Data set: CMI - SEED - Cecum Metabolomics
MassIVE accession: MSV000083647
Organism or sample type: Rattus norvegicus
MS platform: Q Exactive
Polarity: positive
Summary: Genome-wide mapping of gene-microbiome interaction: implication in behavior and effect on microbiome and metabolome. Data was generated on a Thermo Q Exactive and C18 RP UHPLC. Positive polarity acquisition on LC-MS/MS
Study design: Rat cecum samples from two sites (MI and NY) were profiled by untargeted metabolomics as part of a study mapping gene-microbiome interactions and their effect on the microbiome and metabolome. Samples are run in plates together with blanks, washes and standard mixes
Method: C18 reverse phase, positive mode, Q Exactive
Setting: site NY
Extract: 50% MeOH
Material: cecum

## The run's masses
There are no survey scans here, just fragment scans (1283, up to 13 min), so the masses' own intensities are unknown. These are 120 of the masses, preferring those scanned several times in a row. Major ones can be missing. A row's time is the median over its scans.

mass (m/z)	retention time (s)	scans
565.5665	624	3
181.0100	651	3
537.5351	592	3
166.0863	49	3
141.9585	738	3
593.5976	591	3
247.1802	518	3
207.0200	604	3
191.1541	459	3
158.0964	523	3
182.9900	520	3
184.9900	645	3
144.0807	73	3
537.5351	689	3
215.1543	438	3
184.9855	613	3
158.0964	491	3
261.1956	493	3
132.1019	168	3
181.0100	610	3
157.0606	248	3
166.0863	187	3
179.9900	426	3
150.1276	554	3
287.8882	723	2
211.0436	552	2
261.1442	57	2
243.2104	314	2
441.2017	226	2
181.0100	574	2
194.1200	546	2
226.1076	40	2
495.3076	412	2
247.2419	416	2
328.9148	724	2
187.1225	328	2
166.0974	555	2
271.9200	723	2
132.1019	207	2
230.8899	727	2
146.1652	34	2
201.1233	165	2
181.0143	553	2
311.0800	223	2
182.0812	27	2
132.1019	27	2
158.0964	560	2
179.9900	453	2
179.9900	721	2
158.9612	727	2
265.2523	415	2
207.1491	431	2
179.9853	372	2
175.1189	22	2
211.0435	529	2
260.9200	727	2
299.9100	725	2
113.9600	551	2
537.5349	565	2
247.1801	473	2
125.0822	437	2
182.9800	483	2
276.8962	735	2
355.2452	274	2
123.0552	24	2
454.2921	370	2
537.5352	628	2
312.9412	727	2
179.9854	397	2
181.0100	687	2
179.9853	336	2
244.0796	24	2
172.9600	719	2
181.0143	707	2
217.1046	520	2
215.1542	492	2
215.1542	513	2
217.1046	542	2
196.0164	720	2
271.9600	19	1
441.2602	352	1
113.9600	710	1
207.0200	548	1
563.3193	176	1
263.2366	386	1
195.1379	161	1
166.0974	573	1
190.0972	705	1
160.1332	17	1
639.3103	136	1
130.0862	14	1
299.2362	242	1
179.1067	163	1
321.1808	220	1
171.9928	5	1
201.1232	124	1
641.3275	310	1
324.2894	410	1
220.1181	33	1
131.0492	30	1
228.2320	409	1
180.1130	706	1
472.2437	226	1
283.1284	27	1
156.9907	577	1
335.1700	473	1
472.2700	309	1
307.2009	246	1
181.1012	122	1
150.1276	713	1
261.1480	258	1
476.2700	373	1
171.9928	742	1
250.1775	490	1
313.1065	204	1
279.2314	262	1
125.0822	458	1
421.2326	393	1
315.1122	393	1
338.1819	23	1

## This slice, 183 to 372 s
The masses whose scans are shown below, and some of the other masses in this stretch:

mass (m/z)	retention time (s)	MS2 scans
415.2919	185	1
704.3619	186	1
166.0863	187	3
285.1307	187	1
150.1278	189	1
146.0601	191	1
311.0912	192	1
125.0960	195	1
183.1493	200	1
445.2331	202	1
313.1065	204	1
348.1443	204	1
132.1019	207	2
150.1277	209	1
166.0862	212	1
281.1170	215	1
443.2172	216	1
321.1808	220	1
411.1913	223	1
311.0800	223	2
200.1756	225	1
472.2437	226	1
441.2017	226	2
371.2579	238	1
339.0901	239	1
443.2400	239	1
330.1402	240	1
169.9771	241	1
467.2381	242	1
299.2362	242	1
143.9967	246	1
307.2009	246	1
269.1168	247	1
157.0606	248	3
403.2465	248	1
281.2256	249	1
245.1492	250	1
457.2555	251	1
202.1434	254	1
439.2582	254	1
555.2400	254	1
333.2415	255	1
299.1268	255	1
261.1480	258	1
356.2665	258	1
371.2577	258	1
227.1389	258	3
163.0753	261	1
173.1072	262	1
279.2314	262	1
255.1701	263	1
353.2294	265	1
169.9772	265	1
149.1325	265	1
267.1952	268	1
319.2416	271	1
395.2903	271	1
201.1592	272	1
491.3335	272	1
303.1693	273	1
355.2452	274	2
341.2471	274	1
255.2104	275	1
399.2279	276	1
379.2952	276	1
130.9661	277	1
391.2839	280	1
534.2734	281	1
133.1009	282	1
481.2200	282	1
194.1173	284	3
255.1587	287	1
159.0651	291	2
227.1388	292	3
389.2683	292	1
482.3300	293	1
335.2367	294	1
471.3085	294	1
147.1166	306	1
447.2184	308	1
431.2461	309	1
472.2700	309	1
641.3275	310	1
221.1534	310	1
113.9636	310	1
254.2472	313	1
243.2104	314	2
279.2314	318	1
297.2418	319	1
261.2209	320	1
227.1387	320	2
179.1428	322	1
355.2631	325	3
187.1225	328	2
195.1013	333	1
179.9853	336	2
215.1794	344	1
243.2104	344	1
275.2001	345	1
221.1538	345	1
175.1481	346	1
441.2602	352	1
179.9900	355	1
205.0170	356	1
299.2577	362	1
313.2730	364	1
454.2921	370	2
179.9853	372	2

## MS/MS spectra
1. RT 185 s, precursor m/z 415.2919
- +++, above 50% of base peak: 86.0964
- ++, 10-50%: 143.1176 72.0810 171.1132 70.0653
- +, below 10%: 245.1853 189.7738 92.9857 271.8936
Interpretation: Tentatively CC(C)CC(NC(=O)C(CC(C)C)NC(=O)C(NC(=O)C(C)N)C(C)C)C(=O)O or a related isomer (C20H38N4O5, [M+H]+). (p = 0.51). Likely class: Polypeptides.
Peaks:
  70.0653: C4H8N+
  72.0810: C4H10N+
  86.0964: C5H12N+
  143.1176: C7H15N2O+
  171.1132: C8H15N2O2+
  245.1853: C12H25N2O3+ (C8H14N2O2 lost)

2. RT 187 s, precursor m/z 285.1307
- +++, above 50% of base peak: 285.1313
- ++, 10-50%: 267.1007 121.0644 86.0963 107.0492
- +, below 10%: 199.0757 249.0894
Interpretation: Reads as calcium adduct ion (CaC12H25N2OS+). (p = 0.51)

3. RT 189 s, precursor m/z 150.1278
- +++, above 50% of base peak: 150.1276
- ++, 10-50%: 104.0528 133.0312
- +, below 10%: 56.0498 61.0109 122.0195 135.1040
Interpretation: Tentative composition C10H16N+.

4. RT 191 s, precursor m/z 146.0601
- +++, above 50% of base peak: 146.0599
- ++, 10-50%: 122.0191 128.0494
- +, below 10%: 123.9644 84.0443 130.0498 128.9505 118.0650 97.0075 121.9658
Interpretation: The ion is C9H8NO+.

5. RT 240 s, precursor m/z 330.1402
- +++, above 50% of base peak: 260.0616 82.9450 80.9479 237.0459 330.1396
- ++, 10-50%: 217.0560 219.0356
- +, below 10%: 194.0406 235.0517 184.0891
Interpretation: The ion is C12H20N5O6+. This ion alone may not settle the call. Much of the strong signal is not assigned to this ion.

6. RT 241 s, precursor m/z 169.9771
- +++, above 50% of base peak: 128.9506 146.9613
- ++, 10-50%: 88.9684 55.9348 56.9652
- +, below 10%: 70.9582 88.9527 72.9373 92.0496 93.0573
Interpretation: Likely inorganic or metal-containing ion. (p = 0.80)

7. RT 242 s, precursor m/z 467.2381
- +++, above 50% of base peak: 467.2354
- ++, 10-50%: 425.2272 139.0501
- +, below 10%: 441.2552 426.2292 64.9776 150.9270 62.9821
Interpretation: Tentative formulas, best first: C23H35N2O8+, score 0.10. Mass differences fit C2H2O to 425.2272. Small ions: 139.0501 C6H7N2O2+.

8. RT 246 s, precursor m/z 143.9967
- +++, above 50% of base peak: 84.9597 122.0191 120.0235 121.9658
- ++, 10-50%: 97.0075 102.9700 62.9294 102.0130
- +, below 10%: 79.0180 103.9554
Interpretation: Likely inorganic or metal-containing ion. A better scan would help confirm this. (p = 0.78)

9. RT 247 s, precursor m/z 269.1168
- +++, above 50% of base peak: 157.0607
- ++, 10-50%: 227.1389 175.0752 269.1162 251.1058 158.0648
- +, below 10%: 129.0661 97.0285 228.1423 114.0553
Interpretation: The ion is C17H17O3+. A better scan would help confirm this. Much of the strong signal is not assigned to this ion.

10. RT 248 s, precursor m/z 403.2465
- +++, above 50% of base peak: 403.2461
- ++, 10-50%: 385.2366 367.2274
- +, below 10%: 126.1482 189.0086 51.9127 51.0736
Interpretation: The ion is C24H35O5+. A better scan would help confirm this. (p = 0.97).
Ranked candidates for C24H34O5 [M+H]+:
  Dehydrocholic acid, CC(CCC(=O)O)C1CCC2C3C(=O)CC4CC(=O)CCC4(C)C3CC(=O)C12C 0.14
  1,3,7-Trioxo-5beta-cholan-24-oic Acid, CC(CCC(=O)O)C1CCC2C3C(=O)CC4CC(=O)CC(=O)C4(C)C3CCC12C 0.05
  other 0.81
Peaks:
  367.2274: C24H31O3+ (2 H2O lost)
  385.2366: C24H33O4+ (H2O lost)
  403.2461: C24H35O5+ (precursor)

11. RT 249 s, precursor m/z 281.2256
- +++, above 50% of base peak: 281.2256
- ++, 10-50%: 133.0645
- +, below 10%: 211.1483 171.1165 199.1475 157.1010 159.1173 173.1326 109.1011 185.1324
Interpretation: Tentative composition C21H29+. A better scan would help confirm this. (p = 0.87).
Ranked candidates for C21H32O2 [M+H-2H2O]+:
  pregnenolone, CC(=O)C1CCC2C3CC=C4CC(O)CCC4(C)C3CCC12C 0.09
  C=CC1(O)CCC2C3CC=C4CC(O)CCC4(C)C3CCC21C 0.04
  other 0.87
Peaks:
  109.1011: C8H13+ (C13H16 lost)
  157.1010: C12H13+ (C9H16 lost)
  159.1173: C12H15+ (C9H14 lost)
  171.1165: C13H15+ (C8H14 lost)
  173.1326: C13H17+ (C8H12 lost)
  185.1324: C14H17+ (C7H12 lost)
  199.1475: C15H19+ (C6H10 lost)
  211.1483: C16H19+ (C5H10 lost)
  281.2256: C21H29+ (precursor)

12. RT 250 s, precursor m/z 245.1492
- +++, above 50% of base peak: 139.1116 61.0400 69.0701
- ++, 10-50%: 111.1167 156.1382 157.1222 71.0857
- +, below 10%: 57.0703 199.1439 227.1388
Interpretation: Tentatively 2-(carbamoylcarbamoyl)-2-ethyl-3-methylhexanoic acid, CCCC(C)C(CC)(C(=O)O)C(=O)NC(N)=O (C11H20N2O4, [M+H]+). (p = 0.67).
Ranked candidates for C11H20N2O4 [M+H]+:
  2-(carbamoylcarbamoyl)-2-ethyl-3-methylhexanoic acid, CCCC(C)C(CC)(C(=O)O)C(=O)NC(N)=O 0.67
  other 0.33
Peaks:
  57.0703: C4H9+ (C7H12N2O4 lost)
  69.0701: C5H9+ (C6H12N2O4 lost)
  71.0857: C5H11+ (C6H10N2O4 lost)
  111.1167: C8H15+ (C3H6N2O4 lost)
  139.1116: C9H15O+ (C2H6N2O3 lost)
  156.1382: C9H18NO+ (C2H3NO3 lost)
  157.1222: C9H17O2+ (C2H4N2O2 lost)
  199.1439: C10H19N2O2+ (CH2O2 lost)
  227.1388: C11H19N2O3+ (H2O lost)

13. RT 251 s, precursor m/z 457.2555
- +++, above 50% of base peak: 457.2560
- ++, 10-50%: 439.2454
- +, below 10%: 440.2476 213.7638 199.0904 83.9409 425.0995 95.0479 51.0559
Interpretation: Tentative composition C25H38NaO6+. (p = 0.76).
Peaks:
  439.2454: C25H36NaO5+ (H2O lost)
  457.2560: C25H38NaO6+ (precursor)

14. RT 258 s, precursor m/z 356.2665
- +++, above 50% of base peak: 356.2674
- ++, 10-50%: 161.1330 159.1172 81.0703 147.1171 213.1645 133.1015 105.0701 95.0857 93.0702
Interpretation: Tentative composition C24H35O2+. The selected precursor is its M+1 isotope peak. (p = 0.83)

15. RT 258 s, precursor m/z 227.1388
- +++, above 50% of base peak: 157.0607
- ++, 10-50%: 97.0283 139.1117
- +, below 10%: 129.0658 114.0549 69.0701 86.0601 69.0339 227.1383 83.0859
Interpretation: Likely pentobarbital, CCCC(C)C1(CC)C(=O)NC(=O)NC1=O (C11H18N2O3, [M+H]+). (p = 0.83). Likely class: Diazines.
Ranked candidates for C11H18N2O3 [M+H]+:
  pentobarbital, CCCC(C)C1(CC)C(=O)NC(=O)NC1=O 0.83
  5-ethyl-5-pentan-3-yl-1,3-diazinane-2,4,6-trione, CCC(CC)C1(CC)C(=O)NC(=O)NC1=O 0.04
  Amobarbital, CCC1(CCC(C)C)C(=O)N=C(O)NC1=O 0.03
  other 0.10
Peaks:
  69.0339: C4H5O+ (C7H14N2O2 lost)
  69.0701: C5H9+ (C6H10N2O3 lost)
  86.0601: C4H8NO+ (C7H11NO2 lost)
  97.0283: C5H5O2+ (C6H14N2O lost)
  114.0549: C5H8NO2+ (C6H11NO lost)
  129.0658: C5H9N2O2+ (C6H10O lost)
  139.1117: C9H15O+ (C2H4N2O2 lost)
  157.0607: C6H9N2O3+ from *C1(CC)C(=O)NC(=O)NC1=O
  227.1383: C11H19N2O3+ (precursor)

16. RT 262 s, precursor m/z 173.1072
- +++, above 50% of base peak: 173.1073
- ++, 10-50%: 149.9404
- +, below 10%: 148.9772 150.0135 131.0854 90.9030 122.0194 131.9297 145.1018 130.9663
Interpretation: The ion is C11H13N2+. A better scan would help confirm this.

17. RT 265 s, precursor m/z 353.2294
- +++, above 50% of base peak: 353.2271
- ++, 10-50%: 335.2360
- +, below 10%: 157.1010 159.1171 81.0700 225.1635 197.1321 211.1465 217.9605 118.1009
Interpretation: Small ions: 159.1171 C12H15+, 157.1010 C12H13+, 81.0700 C6H9+.

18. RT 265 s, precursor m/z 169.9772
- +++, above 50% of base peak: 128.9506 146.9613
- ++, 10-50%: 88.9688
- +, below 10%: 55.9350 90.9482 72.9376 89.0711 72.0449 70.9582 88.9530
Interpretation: Likely inorganic or metal-containing ion. (p = 0.80)

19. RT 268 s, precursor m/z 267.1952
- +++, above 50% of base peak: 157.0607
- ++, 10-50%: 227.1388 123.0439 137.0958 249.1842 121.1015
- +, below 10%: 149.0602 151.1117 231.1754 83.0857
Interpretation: Tentative composition C16H27O3+. Much of the strong signal is not assigned to this ion.

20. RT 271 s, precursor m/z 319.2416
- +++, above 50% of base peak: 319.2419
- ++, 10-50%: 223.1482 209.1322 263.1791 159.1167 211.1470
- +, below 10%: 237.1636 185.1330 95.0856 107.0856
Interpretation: Tentative composition C24H31+. This ion alone may not settle the call. (p = 0.89).
Peaks:
  95.0856: C7H11+
  107.0856: C8H11+
  159.1167: C12H15+ (C12H16 lost)
  185.1330: C14H17+ (C10H14 lost)
  209.1322: C16H17+ (C8H14 lost)
  223.1482: C17H19+ (C7H12 lost)
  237.1636: C18H21+ (C6H10 lost)
  263.1791: C20H23+ (C4H8 lost)
  319.2419: C24H31+ (precursor)

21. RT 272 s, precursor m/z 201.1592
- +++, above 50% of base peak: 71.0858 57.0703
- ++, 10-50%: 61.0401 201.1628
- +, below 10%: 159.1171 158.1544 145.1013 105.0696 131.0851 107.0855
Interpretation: Ion C10H21N2O2+, likely [M+H]+ of C10H20N2O2; structure open. (p = 0.89).
Peaks:
  57.0703: C4H9+ (C6H12N2O2 lost)
  71.0858: C5H11+ (C5H10N2O2 lost)
  105.0696: C8H9+
  158.1544: C9H20NO+ (HNCO lost)

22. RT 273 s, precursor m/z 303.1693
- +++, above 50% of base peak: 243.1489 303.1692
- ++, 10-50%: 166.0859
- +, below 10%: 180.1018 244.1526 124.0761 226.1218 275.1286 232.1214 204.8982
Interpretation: Tentatively CCC1=C(C)C(=O)NC1=Cc1[nH]c(C)c(CCC(=O)O)c1C or a related isomer (C17H22N2O3, [M+H]+). (p = 0.51).
Ranked candidates for C17H22N2O3 [M+H]+:
  CCC1=C(C)C(=O)NC1=Cc1[nH]c(C)c(CCC(=O)O)c1C 0.29
  CCC1=C(CC)C(=Cc2[nH]cc(CCC(=O)O)c2C)NC1=O 0.05
  CCC1=C(C)C(=O)NC1=Cc1cc(C)c(CCCC(=O)O)[nH]1 0.04
  other 0.62
Peaks:
  166.0859: C9H12NO2+ (C8H11NO lost)
  180.1018: C10H14NO2+ (C7H9NO lost)
  243.1489: C15H19N2O+ (C2H4O2 lost)
  303.1692: C17H23N2O3+ (precursor)

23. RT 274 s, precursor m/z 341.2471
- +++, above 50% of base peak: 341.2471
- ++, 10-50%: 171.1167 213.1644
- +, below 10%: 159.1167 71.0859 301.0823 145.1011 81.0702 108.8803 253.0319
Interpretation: Tentative composition C23H33O2+. (p = 0.86).
Ranked candidates for C23H32O2 [M+H]+:
  CC(=O)Cc1cc2c(cc1C(C)C)CCC1C(C)(C=O)CCCC21C 0.09
  C#CC1(C(C)=O)CCC2C3CC=C4CC(O)CCC4(C)C3CCC21C 0.04
  C=C1CCC(C(C)C=CC(=O)OC)C2C1CCC1=CCCC3(C)C1C23 0.04
  other 0.83
Peaks:
  71.0859: C5H11+
  81.0702: C6H9+
  145.1011: C11H13+ (C12H20O2 lost)
  159.1167: C12H15+ (C11H18O2 lost)
  171.1167: C13H15+ (C10H18O2 lost)
  213.1644: C16H21+ (C7H12O2 lost)
  341.2471: C23H33O2+ (precursor)

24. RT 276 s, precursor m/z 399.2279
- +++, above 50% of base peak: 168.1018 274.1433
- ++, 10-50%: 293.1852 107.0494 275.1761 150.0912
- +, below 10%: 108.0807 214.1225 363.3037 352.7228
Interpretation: Ion C23H31N2O4+, likely [M+H]+ of C23H30N2O4; structure open. (p = 0.83).
Peaks:
  107.0494: C7H7O+
  108.0807: C7H10N+
  150.0912: C9H12NO+
  168.1018: C9H14NO2+
  214.1225: C14H16NO+ (C9H15NO3 lost)
  274.1433: C16H20NO3+ (C7H11NO lost)
  275.1761: C16H23N2O2+ (C7H8O2 lost)
  293.1852: C16H25N2O3+ (C7H6O lost)

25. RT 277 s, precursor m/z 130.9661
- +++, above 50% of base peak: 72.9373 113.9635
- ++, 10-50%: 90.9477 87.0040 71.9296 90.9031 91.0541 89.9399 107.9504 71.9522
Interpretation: Likely inorganic or metal-containing ion. (p = 0.80)

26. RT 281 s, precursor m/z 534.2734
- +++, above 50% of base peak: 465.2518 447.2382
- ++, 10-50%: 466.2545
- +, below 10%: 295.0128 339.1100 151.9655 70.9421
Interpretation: Tentative formulas, best first: C25H44NO9S+, score 0.19.

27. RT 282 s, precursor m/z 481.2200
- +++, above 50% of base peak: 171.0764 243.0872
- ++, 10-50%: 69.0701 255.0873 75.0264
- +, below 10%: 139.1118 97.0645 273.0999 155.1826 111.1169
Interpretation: Small ions: 171.0764 C7H11N2O3+, 139.1118 C9H15O+, 111.1169 C8H15+, 97.0645 C6H9O+, 69.0701 C5H9+.

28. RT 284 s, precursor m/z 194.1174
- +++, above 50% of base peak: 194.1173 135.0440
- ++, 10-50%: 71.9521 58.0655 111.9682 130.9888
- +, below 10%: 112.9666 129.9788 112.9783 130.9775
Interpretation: Ion C11H16NO2+, likely [M]+ of C11H16NO2; structure open. (p = 0.80).
Ranked candidates for C11H16NO2 [M]+:
  (4-carboxyphenyl)methyl-trimethylazanium, C[N+](C)(C)Cc1ccc(C(=O)O)cc1 0.48
  (3-carboxyphenyl)methyl-trimethylazanium, C[N+](C)(C)Cc1cccc(C(=O)O)c1 0.03
  other 0.49
Peaks:
  58.0655: C3H8N+ (C8H8O2 lost)
  135.0440: C8H7O2+ (C3H9N lost)
  194.1173: C11H16NO2+ (precursor)

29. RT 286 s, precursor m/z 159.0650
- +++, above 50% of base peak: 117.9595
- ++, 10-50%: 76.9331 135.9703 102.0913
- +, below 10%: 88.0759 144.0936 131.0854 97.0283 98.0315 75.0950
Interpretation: Likely inorganic or metal-containing ion. A better scan would help confirm this. (p = 0.78)

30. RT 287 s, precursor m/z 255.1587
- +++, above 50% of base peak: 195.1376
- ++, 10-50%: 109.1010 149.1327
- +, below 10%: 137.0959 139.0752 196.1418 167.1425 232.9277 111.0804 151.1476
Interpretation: Ion C14H23O4+, likely [M+H]+ of C14H22O4; structure open. (p = 0.88).
Peaks:
  109.1010: C8H13+ (C6H10O4 lost)
  111.0804: C7H11O+ (C7H12O3 lost)
  137.0959: C9H13O+ (C5H10O3 lost)
  139.0752: C8H11O2+ (C6H12O2 lost)
  149.1327: C11H17+ (C3H6O4 lost)
  151.1476: C11H19+ (C3H4O4 lost)
  167.1425: C11H19O+ (C3H4O3 lost)
  195.1376: C12H19O2+ (C2H4O2 lost)

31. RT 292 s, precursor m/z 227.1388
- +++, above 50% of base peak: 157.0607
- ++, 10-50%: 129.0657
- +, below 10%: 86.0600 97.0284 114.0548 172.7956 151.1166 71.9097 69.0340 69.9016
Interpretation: Likely pentobarbital, CCCC(C)C1(CC)C(=O)NC(=O)NC1=O (C11H18N2O3, [M+H]+). (p = 0.73).
Ranked candidates for C11H18N2O3 [M+H]+:
  pentobarbital, CCCC(C)C1(CC)C(=O)NC(=O)NC1=O 0.73
  other 0.27
Peaks:
  86.0600: C4H8NO+ (C7H11NO2 lost)
  97.0284: C5H5O2+ (C6H14N2O lost)
  129.0657: C5H9N2O2+ (C6H10O lost)
  157.0607: C6H9N2O3+ from *C1(CC)C(=O)NC(=O)NC1=O

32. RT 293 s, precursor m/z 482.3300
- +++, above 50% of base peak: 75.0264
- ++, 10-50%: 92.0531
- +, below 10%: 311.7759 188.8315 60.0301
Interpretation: Tentatively CSCCNC(=O)CCC(C)C1CCC2C3C(O)C(O)C4CC(O)CCC4(C)C3CCC12C or a related isomer (C27H47NO4S, [M+H]+). A better scan would help confirm this. (p = 0.51).
Ranked candidates for C27H47NO4S [M+H]+:
  CSCCNC(=O)CCC(C)C1CCC2C3C(O)C(O)C4CC(O)CCC4(C)C3CCC12C 0.37
  CSCCNC(=O)CCC(C)C1CCC2C3C(O)CC4CC(O)CCC4(C)C3CC(O)C12C 0.21
  other 0.42
Peaks:
  75.0264: C3H7S+
  92.0531: C3H10NS+

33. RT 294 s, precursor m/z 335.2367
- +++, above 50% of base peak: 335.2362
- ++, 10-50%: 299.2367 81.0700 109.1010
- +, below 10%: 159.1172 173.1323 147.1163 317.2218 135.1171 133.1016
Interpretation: Tentative composition C24H31O+. (p = 0.76).
Peaks:
  81.0700: C6H9+
  109.1010: C8H13+
  133.1016: C10H13+
  135.1171: C10H15+
  147.1163: C11H15+ (C13H16O lost)
  159.1172: C12H15+ (C12H16O lost)
  173.1323: C13H17+ (C11H14O lost)
  335.2362: C24H31O+ (precursor)

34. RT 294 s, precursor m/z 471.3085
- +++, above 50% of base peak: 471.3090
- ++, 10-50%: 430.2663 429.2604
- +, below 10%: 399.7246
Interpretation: Tentative composition C27H44NaO5+. A better scan would help confirm this.

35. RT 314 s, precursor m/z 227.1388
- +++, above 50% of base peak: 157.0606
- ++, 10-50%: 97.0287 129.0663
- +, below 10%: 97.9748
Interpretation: Ion C11H19N2O3+, likely [M+H]+ of C11H18N2O3; structure open. (p = 1.00).
Peaks:
  97.0287: C5H5O2+ (C6H14N2O lost)
  129.0663: C5H9N2O2+ (C6H10O lost)
  157.0606: C6H9N2O3+ (C5H10 lost)

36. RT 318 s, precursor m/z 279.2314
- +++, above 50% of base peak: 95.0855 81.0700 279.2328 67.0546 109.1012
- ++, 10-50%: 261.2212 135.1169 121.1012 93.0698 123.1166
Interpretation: The ion is C18H31O2+. (p = 1.00). Likely class: Fatty Acyls.
Peaks:
  67.0546: C5H7+
  81.0700: C6H9+ (C12H22O2 lost)
  93.0698: C7H9+ (C11H22O2 lost)
  95.0855: C7H11+ (C11H20O2 lost)
  109.1012: C8H13+ (C10H18O2 lost)
  121.1012: C9H13+ (C9H18O2 lost)
  123.1166: C9H15+ (C9H16O2 lost)
  135.1169: C10H15+ (C8H16O2 lost)
  261.2212: C18H29O+ (H2O lost)
  279.2328: C18H31O2+ (precursor)

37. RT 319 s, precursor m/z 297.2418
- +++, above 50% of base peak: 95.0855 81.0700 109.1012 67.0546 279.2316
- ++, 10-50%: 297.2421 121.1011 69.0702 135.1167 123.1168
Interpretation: Tentatively the lipid FA 18:1;O2 (C18H34O4, [M+H-H2O]+). (p = 0.55).
Peaks:
  67.0546: C5H7+
  69.0702: C5H9+
  81.0700: C6H9+
  95.0855: C7H11+
  109.1012: C8H13+ (C10H20O3 lost)
  121.1011: C9H13+ (C9H20O3 lost)
  123.1168: C9H15+ (C9H18O3 lost)
  135.1167: C10H15+ (C8H18O3 lost)
  279.2316: C18H31O2+ (H2O lost)
  297.2421: C18H33O3+ (precursor)

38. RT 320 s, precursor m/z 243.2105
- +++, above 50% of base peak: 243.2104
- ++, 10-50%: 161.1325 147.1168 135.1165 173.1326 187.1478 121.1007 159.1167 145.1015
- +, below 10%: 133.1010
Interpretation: The ion is C18H27+. (p = 1.00).
Peaks:
  121.1007: C9H13+ (C9H14 lost)
  133.1010: C10H13+ (C8H14 lost)
  135.1165: C10H15+ (C8H12 lost)
  145.1015: C11H13+ (C7H14 lost)
  147.1168: C11H15+ (C7H12 lost)
  159.1167: C12H15+ (C6H12 lost)
  161.1325: C12H17+ (C6H10 lost)
  173.1326: C13H17+ (C5H10 lost)
  187.1478: C14H19+ (C4H8 lost)
  243.2104: C18H27+ (precursor)

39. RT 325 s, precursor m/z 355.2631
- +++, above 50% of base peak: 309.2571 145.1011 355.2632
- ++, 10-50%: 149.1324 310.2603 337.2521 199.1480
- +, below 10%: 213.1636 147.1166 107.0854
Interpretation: Putatively 12-Ketolithocholic acid (C24H38O4, [M+H-2H2O]+): CC(CCC(=O)O)C1CCC2C3CCC4CC(O)CCC4(C)C3CC(=O)C12C.
Peaks:
  107.0854: C8H11+
  145.1011: C11H13+
  147.1166: C11H15+
  149.1324: C11H17+
  199.1480: C15H19+ (C9H16O2 lost)
  213.1636: C16H21+ (C8H14O2 lost)
  309.2571: C23H33+ (CH2O2 lost)
  337.2521: C24H33O+ (H2O lost)
  355.2632: C24H35O2+ (precursor)

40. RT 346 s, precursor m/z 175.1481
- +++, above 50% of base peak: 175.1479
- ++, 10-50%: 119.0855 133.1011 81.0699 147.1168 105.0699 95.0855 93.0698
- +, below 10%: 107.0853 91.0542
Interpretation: The ion is C13H19+. (p = 1.00).
Peaks:
  81.0699: C6H9+ (C7H10 lost)
  91.0542: C7H7+ (C6H12 lost)
  93.0698: C7H9+ (C6H10 lost)
  95.0855: C7H11+ (C6H8 lost)
  105.0699: C8H9+ (C5H10 lost)
  107.0853: C8H11+ (C5H8 lost)
  119.0855: C9H11+ (C4H8 lost)
  133.1011: C10H13+ (C3H6 lost)
  147.1168: C11H15+ (C2H4 lost)
  175.1479: C13H19+ (precursor)

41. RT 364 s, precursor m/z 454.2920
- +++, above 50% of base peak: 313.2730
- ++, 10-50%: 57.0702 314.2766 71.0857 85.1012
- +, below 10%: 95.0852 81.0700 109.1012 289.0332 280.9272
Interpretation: LPE 16:0, C21H44NO7P, [M+H]+; lysophosphatidylethanolamine by its class-specific fragments.
Peaks:
  57.0702: C4H9+
  71.0857: C5H11+
  81.0700: C6H9+
  85.1012: C6H13+
  95.0852: C7H11+
  109.1012: C8H13+
  313.2730: C19H37O3+ (C2H8NO4P lost)

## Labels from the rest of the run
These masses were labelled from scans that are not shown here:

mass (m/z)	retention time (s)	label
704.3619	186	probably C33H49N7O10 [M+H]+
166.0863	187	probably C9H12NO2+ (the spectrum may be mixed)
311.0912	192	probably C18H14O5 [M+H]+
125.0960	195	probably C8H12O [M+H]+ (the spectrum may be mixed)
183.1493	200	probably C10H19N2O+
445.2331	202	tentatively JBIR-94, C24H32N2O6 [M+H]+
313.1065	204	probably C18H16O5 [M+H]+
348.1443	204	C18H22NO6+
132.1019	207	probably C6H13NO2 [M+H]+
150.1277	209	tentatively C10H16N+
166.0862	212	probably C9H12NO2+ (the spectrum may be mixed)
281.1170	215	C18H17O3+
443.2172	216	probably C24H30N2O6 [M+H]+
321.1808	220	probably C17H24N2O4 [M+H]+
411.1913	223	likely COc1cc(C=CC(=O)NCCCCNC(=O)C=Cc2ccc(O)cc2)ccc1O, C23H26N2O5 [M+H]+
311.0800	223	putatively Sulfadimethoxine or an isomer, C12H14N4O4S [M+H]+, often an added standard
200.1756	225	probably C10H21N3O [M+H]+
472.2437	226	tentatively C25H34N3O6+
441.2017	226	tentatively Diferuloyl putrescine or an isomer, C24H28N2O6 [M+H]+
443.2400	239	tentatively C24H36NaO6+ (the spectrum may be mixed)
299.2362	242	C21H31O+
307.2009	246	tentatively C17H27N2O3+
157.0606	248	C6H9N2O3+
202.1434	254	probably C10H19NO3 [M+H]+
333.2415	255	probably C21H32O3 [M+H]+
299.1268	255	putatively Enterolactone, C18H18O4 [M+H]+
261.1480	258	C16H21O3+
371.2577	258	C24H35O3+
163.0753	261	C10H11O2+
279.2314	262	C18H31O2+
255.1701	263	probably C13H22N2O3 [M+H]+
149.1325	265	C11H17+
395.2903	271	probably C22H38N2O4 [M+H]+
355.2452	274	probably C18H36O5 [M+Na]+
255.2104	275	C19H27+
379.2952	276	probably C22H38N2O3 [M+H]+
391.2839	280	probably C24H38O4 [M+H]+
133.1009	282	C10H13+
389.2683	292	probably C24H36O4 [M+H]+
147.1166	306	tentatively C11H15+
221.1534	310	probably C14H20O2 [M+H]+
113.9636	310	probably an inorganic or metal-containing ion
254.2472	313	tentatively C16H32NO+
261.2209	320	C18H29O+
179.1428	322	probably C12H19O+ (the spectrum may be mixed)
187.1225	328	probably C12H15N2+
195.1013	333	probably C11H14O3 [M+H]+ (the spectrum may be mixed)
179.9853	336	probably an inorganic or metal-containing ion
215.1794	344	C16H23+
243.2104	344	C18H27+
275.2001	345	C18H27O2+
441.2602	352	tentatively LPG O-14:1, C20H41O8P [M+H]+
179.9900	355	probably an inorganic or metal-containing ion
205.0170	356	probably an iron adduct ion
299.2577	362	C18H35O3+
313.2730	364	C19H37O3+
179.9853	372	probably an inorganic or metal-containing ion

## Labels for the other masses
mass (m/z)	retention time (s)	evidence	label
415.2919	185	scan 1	tentatively CC(C)CC(NC(=O)C(CC(C)C)NC(=O)C(NC(=O)C(C)N)C(C)C)C(=O)O or an isomer, C20H38N4O5 [M+H]+
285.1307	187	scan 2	probably a calcium adduct ion
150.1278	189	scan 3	tentatively C10H16N+
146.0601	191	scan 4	probably C9H8NO+
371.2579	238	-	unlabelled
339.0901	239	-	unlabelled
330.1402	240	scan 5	probably C12H20N5O6+ (the spectrum may be mixed)
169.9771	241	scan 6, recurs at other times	probably an inorganic or metal-containing ion (perhaps background, or a peak's tail)
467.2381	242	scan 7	unlabelled
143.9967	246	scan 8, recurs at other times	probably an inorganic or metal-containing ion (perhaps background, or a peak's tail)
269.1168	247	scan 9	probably C17H17O3+ (the spectrum may be mixed)
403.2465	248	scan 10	probably C24H35O5+
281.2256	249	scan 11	tentatively C21H29+
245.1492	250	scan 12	tentatively 2-(carbamoylcarbamoyl)-2-ethyl-3-methylhexanoic acid, C11H20N2O4 [M+H]+
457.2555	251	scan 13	tentatively C25H38NaO6+
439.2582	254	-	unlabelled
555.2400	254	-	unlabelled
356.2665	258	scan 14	perhaps an isotope peak of C24H35O2+
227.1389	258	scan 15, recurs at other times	likely pentobarbital, C11H18N2O3 [M+H]+ (perhaps background, or a peak's tail)
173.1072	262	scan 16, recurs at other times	probably C11H13N2+ (perhaps background, or a peak's tail)
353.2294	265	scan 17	unlabelled
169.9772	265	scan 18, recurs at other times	probably an inorganic or metal-containing ion (perhaps background, or a peak's tail)
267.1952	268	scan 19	tentatively C16H27O3+ (the spectrum may be mixed)
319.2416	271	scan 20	tentatively C24H31+
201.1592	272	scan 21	probably C10H20N2O2 [M+H]+
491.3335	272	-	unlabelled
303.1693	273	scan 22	tentatively CCC1=C(C)C(=O)NC1=Cc1[nH]c(C)c(CCC(=O)O)c1C or an isomer, C17H22N2O3 [M+H]+
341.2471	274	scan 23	tentatively C23H33O2+
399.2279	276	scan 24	probably C23H30N2O4 [M+H]+
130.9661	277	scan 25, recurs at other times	probably an inorganic or metal-containing ion (perhaps background, or a peak's tail)
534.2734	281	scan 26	unlabelled
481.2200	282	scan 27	unlabelled
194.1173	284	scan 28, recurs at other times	probably C11H16NO2 [M]+ (perhaps background, or a peak's tail)
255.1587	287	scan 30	probably C14H22O4 [M+H]+
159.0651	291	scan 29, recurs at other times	probably an inorganic or metal-containing ion (perhaps background, or a peak's tail)
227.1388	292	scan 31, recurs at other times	likely pentobarbital, C11H18N2O3 [M+H]+ (perhaps background, or a peak's tail)
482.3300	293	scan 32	tentatively CSCCNC(=O)CCC(C)C1CCC2C3C(O)C(O)C4CC(O)CCC4(C)C3CCC12C or an isomer, C27H47NO4S [M+H]+
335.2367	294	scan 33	tentatively C24H31O+
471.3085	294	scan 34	tentatively C27H44NaO5+
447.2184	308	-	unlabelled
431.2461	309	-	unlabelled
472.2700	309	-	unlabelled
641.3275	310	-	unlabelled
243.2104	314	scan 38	C18H27+
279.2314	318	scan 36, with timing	probably [M+H-2H2O]+ of the molecule that gives 297.2418 (tentatively FA 18:1;O2)
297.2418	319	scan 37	tentatively FA 18:1;O2, C18H34O4 [M+H-H2O]+
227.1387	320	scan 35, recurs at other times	probably C11H18N2O3 [M+H]+ (perhaps background, or a peak's tail)
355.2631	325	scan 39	putatively 12-Ketolithocholic acid, C24H38O4 [M+H-2H2O]+
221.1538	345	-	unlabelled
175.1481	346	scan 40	C13H19+
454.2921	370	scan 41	LPE 16:0, C21H44NO7P [M+H]+

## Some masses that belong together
- At 319 s, 2 masses probably come from one molecule, tentatively FA 18:1;O2 (C18H34O4): 297.2418 [M+H-H2O]+ and 279.2314 [M+H-2H2O]+.